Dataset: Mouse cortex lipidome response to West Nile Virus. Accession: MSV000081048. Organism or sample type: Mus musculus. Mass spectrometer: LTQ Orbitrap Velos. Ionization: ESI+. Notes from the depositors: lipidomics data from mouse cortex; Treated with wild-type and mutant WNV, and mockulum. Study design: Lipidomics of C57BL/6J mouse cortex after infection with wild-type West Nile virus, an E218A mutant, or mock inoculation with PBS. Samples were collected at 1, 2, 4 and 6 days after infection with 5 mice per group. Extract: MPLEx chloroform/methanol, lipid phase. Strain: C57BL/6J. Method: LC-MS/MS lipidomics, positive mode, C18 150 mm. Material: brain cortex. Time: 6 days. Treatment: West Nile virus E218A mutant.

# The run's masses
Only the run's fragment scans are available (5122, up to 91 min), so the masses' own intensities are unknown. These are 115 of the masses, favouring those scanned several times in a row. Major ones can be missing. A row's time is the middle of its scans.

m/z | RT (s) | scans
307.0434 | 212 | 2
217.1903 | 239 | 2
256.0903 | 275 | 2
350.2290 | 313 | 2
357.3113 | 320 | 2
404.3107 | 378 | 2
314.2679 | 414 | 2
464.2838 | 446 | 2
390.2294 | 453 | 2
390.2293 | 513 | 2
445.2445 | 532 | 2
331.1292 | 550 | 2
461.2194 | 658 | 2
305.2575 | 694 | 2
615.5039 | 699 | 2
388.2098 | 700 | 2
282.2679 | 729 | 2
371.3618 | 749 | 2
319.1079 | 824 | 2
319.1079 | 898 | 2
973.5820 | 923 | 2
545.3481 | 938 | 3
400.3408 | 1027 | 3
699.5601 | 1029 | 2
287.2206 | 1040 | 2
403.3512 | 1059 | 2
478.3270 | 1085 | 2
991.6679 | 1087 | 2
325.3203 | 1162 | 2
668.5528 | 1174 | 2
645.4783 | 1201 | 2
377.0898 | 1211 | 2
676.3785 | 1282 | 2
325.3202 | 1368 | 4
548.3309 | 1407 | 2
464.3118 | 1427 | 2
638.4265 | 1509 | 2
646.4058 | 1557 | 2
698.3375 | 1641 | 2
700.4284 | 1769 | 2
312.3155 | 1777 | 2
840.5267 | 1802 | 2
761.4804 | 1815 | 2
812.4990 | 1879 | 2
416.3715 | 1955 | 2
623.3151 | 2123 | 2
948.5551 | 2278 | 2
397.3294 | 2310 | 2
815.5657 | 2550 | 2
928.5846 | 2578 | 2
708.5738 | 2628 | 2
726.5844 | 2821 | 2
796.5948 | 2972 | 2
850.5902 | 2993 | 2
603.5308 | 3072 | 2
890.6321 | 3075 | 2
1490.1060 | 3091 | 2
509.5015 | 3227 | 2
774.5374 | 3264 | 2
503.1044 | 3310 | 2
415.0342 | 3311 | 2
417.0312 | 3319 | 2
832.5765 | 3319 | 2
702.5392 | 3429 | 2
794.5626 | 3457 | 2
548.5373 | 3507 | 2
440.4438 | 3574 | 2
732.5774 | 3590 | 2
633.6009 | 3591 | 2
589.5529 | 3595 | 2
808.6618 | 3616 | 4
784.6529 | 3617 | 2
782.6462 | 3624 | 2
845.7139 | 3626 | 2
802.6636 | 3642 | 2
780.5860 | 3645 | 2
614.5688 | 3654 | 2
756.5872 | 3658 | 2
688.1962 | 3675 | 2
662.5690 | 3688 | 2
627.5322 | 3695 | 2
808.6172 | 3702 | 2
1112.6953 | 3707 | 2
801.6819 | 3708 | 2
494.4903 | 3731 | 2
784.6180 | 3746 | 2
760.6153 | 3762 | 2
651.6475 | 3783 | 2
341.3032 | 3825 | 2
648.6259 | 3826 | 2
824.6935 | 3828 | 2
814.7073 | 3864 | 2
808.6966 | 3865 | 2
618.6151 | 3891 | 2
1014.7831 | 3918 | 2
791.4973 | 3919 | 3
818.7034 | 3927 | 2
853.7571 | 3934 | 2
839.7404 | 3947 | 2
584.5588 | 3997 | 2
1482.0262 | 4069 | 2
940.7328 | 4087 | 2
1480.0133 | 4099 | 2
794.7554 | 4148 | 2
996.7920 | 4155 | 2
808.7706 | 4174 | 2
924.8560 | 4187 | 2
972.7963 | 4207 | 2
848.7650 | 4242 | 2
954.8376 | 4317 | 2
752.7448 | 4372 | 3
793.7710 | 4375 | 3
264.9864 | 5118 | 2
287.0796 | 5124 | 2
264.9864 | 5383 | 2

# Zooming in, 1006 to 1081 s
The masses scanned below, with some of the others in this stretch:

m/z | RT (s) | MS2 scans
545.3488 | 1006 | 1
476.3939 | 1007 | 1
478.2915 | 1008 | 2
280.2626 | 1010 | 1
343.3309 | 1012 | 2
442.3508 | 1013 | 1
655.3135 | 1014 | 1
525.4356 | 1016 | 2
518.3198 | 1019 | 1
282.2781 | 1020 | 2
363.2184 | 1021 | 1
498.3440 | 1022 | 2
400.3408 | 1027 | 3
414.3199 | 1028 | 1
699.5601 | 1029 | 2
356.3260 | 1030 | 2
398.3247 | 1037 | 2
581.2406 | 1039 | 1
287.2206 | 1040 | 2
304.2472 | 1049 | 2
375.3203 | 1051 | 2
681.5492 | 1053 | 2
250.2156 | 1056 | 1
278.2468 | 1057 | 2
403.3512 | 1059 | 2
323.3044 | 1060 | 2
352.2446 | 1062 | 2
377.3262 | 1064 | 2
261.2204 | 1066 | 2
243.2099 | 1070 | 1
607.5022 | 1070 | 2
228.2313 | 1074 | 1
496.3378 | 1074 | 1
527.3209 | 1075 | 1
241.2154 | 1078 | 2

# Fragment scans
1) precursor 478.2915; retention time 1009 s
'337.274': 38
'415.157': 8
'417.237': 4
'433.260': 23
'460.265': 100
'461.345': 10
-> Lipid: LPE 18:2 (C23H44NO7P, [M+H]+). Double-bond position and branching are not determined.
Peak formulas, by exact mass: 337.274: C21H37O3+

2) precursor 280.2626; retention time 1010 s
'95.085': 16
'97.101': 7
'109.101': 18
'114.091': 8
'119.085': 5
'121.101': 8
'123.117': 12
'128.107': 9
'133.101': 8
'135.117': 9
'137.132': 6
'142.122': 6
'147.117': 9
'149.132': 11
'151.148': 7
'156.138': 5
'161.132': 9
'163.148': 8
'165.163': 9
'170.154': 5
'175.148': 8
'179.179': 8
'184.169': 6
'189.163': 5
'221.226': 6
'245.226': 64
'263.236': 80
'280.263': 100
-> Likely the lipid FA 18:2 amide (C18H33NO, [M+H]+). Estimated probability 0.83.
Peak formulas, by exact mass: 95.085: C7H11+; 97.101: C7H13+; 109.101: C8H13+; 114.091: C6H12NO+; 119.085: C9H11+; 121.101: C9H13+; 123.117: C9H15+; 128.107: C7H14NO+; 133.101: C10H13+; 135.117: C10H15+; 137.132: C10H17+; 142.122: C8H16NO+; 147.117: C11H15+; 149.132: C11H17+; 151.148: C11H19+; 156.138: C9H18NO+; 163.148: C12H19+; 165.163: C12H21+; 170.154: C10H20NO+; 179.179: C13H23+; 184.169: C11H22NO+ (loss of C7H12); 221.226: C16H29+ (loss of C2H5NO); 245.226: C18H29+ (loss of H2O + NH3); 263.236: C18H31O+ (loss of NH3); 280.263: C18H34NO+ precursor

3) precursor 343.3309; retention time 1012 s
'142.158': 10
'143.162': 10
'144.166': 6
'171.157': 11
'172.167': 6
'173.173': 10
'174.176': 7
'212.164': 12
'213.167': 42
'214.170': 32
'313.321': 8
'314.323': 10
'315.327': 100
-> Ion formula probably C20H43N2O2+. A better scan would help confirm this.

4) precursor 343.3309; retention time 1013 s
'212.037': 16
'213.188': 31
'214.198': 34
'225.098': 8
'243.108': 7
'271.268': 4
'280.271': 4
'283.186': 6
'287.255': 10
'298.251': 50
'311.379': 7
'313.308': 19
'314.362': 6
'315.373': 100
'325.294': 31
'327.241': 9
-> Ion formula probably C20H43N2O2+. A better scan would help confirm this. Some main peaks are unassigned, so the spectrum may be mixed.

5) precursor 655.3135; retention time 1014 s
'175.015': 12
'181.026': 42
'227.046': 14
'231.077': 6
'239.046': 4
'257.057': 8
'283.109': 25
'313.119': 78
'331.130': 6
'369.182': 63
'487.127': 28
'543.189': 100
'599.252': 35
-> Precursor loses C4H8 to 599.252. Formula candidates: C40H44N2NaO5+, score 0.21. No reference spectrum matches.

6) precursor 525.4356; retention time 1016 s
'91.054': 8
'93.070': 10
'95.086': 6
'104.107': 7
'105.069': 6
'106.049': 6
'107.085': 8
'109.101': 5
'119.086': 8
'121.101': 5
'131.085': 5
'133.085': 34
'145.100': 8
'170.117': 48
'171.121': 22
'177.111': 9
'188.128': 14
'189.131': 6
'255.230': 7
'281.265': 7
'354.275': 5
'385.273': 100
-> Fragments with one fitting formula: 145.100 C11H13+, 133.085 C6H13O3+, 131.085 C10H11+, 121.101 C9H13+, 119.086 C9H11+, 107.085 C8H11+, 106.049 C3H8NO3+, 105.069 C8H9+, 104.107 C5H14NO+, 95.086 C7H11+, 93.070 C7H9+, 91.054 C7H7+. Commonly read as 133.085 (polyethylene glycol unit), though other structures fit. No confident formula. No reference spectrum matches.

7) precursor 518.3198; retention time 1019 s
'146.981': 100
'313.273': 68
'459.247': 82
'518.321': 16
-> A weak lead: LPC 16:0, C24H50NO7P, [M+Na]+. Estimated probability 0.64.
Peak formulas, by exact mass: 146.981: C2H5NaO4P+; 313.273: C19H37O3+; 459.247: C21H41NaO7P+ (loss of C3H9N); 518.321: C24H50NNaO7P+ precursor

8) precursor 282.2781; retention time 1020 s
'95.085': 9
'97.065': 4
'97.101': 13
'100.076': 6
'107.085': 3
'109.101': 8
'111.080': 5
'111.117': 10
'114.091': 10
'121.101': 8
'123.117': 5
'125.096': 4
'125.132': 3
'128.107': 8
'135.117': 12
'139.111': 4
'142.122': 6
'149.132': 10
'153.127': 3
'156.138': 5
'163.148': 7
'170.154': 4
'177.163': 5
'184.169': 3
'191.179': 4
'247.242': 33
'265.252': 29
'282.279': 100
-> A weak lead: FA 18:1 amide, C18H35NO, [M+H]+. Estimated probability 0.50.
Peak formulas, by exact mass: 95.085: C7H11+; 97.065: C6H9O+; 97.101: C7H13+; 100.076: C5H10NO+; 107.085: C8H11+; 109.101: C8H13+; 111.080: C7H11O+; 111.117: C8H15+; 114.091: C6H12NO+; 121.101: C9H13+; 123.117: C9H15+; 125.096: C8H13O+; 125.132: C9H17+; 128.107: C7H14NO+; 135.117: C10H15+; 139.111: C9H15O+; 142.122: C8H16NO+; 149.132: C11H17+; 153.127: C10H17O+; 156.138: C9H18NO+; 170.154: C10H20NO+; 184.169: C11H22NO+ (loss of C7H14); 247.242: C18H31+ (loss of H2O + NH3); 265.252: C18H33O+ (loss of NH3); 282.279: C18H36NO+ precursor

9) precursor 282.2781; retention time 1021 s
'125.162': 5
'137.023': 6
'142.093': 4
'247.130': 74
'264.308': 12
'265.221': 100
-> Ion formula probably C18H36NO+. Some main peaks are unassigned, so the spectrum may be mixed.

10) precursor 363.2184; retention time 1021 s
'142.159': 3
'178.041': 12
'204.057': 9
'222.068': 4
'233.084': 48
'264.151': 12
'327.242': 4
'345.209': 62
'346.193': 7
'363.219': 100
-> C21H32ClN2O+; most likely C21H31ClN2O as [M+H]+. No structure assigned. Estimated probability 0.85.
Peak formulas, by exact mass: 142.159: C9H20N+; 178.041: C10H9ClN+; 204.057: C12H11ClN+; 222.068: C12H13ClNO+; 233.084: C13H14ClN2+; 264.151: C16H23ClN+ (loss of C5H9NO); 327.242: C21H31N2O+ (loss of HCl); 345.209: C21H30ClN2+ (loss of H2O); 346.193: C21H29ClNO+ (loss of NH3); 363.219: C21H32ClN2O+ precursor

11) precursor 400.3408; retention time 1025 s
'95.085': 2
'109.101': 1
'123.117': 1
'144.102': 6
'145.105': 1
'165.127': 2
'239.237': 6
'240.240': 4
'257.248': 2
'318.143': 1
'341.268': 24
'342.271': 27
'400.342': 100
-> The ion is C23H46NO4+. Estimated probability 1.00. Class: Fatty Acyls.
Peak formulas, by exact mass: 95.085: C7H11+; 109.101: C8H13+; 123.117: C9H15+; 144.102: C7H14NO2+; 165.127: C11H17O+; 239.237: C16H31O+; 257.248: C16H33O2+; 341.268: C20H37O4+ (loss of C3H9N); 400.342: C23H46NO4+ precursor

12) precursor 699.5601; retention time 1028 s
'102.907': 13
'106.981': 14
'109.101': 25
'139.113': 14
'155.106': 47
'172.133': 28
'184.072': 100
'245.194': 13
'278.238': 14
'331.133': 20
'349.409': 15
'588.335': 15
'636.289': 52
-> Fragments with one fitting formula: 172.133 C9H18NO2+, 109.101 C8H13+. No confident formula. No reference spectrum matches.

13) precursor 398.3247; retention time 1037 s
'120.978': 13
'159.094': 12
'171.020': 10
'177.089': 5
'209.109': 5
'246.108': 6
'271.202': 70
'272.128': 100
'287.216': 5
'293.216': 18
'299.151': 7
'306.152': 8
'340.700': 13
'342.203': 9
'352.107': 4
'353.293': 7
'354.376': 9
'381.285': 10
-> Ion formula probably C23H44NO4+. A better scan would help confirm this. Some main peaks are unassigned, so the spectrum may be mixed.

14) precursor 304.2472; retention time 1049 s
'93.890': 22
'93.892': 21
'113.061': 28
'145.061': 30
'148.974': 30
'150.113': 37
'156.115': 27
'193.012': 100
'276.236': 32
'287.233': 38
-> Ion formula probably C16H34NO4+. A better scan would help confirm this.

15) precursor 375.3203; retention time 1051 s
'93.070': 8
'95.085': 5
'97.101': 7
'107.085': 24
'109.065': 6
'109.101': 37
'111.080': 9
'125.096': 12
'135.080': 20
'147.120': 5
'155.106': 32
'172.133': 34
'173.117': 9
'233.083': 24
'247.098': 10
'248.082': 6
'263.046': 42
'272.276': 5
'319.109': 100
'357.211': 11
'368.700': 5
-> Fragments with one fitting formula: 173.117 C9H17O3+, 155.106 C9H15O2+, 125.096 C8H13O+, 111.080 C7H11O+, 109.101 C8H13+, 109.065 C7H9O+, 107.085 C8H11+, 97.101 C7H13+, 95.085 C7H11+, 93.070 C7H9+. No confident formula. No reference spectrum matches.

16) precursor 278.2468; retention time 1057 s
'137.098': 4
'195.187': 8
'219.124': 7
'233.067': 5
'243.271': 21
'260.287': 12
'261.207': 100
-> The ion is C18H32NO+. A better scan would help confirm this.

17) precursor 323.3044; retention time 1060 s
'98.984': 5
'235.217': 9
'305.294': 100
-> C20H39N2O+; most likely C20H38N2O as [M+H]+. No structure assigned. Estimated probability 0.78.
Peak formulas, by exact mass: 235.217: C15H27N2+ (loss of C5H12O); 305.294: C20H37N2+ (loss of H2O)
Structure candidates for C20H38N2O [M+H]+, most likely first: 17-(4,5-dihydro-1H-imidazol-2-yl)heptadec-9-en-7-ol, CCCCCCC(O)CC=CCCCCCCCC1=NCCN1, p=7%; 1-[2-[(E)-pentadec-9-enyl]-2,4-dihydroimidazol-3-yl]ethanol, CCCCCC=CCCCCCCCCC1N=CCN1C(C)O, p=3%; not listed, p=90%

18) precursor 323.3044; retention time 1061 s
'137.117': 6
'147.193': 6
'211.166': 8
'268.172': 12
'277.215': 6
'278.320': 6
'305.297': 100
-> The ion is C20H39N2O+. A better scan would help confirm this.

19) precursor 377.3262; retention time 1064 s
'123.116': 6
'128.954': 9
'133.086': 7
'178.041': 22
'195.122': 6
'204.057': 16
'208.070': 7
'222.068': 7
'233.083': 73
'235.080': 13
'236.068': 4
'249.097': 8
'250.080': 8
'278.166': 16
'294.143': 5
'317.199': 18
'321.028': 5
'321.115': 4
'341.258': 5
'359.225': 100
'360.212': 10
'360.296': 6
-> Fragments with one fitting formula: 133.086 C6H13O3+, 123.116 C9H15+. No confident formula. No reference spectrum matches.

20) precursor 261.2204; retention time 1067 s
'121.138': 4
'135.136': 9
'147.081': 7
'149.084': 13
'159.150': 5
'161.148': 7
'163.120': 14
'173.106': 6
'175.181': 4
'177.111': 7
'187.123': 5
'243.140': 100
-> The ion is C18H29O+. A better scan would help confirm this. Some main peaks are unassigned, so the spectrum may be mixed.

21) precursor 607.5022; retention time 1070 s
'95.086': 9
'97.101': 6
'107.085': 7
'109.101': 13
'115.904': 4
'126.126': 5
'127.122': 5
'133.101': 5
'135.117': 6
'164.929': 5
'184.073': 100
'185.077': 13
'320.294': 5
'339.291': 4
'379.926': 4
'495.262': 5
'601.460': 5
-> Fragments with one fitting formula: 135.117 C10H15+, 133.101 C10H13+, 109.101 C8H13+, 107.085 C8H11+, 97.101 C7H13+, 95.086 C7H11+. No confident formula. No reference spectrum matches.

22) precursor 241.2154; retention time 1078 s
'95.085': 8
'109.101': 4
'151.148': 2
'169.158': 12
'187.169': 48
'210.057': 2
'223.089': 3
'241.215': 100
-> The ion is C15H29O2+. Estimated probability 0.99. Class: Fatty Acyls.
Peak formulas, by exact mass: 95.085: C7H11+; 109.101: C8H13+; 151.148: C11H19+ (loss of C4H10O2); 169.158: C11H21O+ (loss of C4H8O); 187.169: C11H23O2+ (loss of C4H6); 241.215: C15H29O2+ precursor

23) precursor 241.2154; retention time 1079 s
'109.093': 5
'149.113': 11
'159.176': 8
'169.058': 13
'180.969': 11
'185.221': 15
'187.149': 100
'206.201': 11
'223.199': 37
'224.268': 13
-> Ion formula probably C15H29O2+. Some main peaks are unassigned, so the spectrum may be mixed.

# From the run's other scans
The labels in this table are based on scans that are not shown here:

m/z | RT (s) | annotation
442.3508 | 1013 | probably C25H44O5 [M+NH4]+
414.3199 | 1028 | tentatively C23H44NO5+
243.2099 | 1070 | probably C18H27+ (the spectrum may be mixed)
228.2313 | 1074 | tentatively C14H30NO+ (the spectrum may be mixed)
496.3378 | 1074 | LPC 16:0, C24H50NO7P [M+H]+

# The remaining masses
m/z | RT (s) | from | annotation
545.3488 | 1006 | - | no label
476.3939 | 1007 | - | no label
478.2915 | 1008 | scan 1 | LPE 18:2, C23H44NO7P [M+H]+
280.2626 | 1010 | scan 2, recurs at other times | likely FA 18:2 amide, C18H33NO [M+H]+ (perhaps background, or a peak's tail)
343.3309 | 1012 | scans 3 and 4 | tentatively C20H43N2O2+
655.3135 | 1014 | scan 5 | no label
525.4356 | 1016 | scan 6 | no label
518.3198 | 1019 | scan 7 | tentatively LPC 16:0, C24H50NO7P [M+Na]+
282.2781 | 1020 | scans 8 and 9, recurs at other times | tentatively FA 18:1 amide, C18H35NO [M+H]+, usually a lab contaminant (perhaps background, or a peak's tail)
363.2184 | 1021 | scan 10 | probably C21H31ClN2O [M+H]+
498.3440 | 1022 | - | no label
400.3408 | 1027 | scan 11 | C23H46NO4+
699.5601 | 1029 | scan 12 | no label
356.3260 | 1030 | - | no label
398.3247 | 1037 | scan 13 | tentatively C23H44NO4+ (the spectrum may be mixed)
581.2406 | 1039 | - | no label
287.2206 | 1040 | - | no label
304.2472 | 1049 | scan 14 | tentatively C16H34NO4+
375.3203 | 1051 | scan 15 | no label
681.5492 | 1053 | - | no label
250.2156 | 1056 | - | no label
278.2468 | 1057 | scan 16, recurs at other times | probably C18H32NO+ (perhaps background, or a peak's tail)
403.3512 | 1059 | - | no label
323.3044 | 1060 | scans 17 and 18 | probably C20H38N2O [M+H]+
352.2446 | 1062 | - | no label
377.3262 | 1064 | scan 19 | no label
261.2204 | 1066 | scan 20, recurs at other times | probably C18H29O+ (the spectrum may be mixed) (perhaps background, or a peak's tail)
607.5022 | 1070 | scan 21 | no label
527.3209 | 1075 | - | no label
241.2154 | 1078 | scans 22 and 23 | C15H29O2+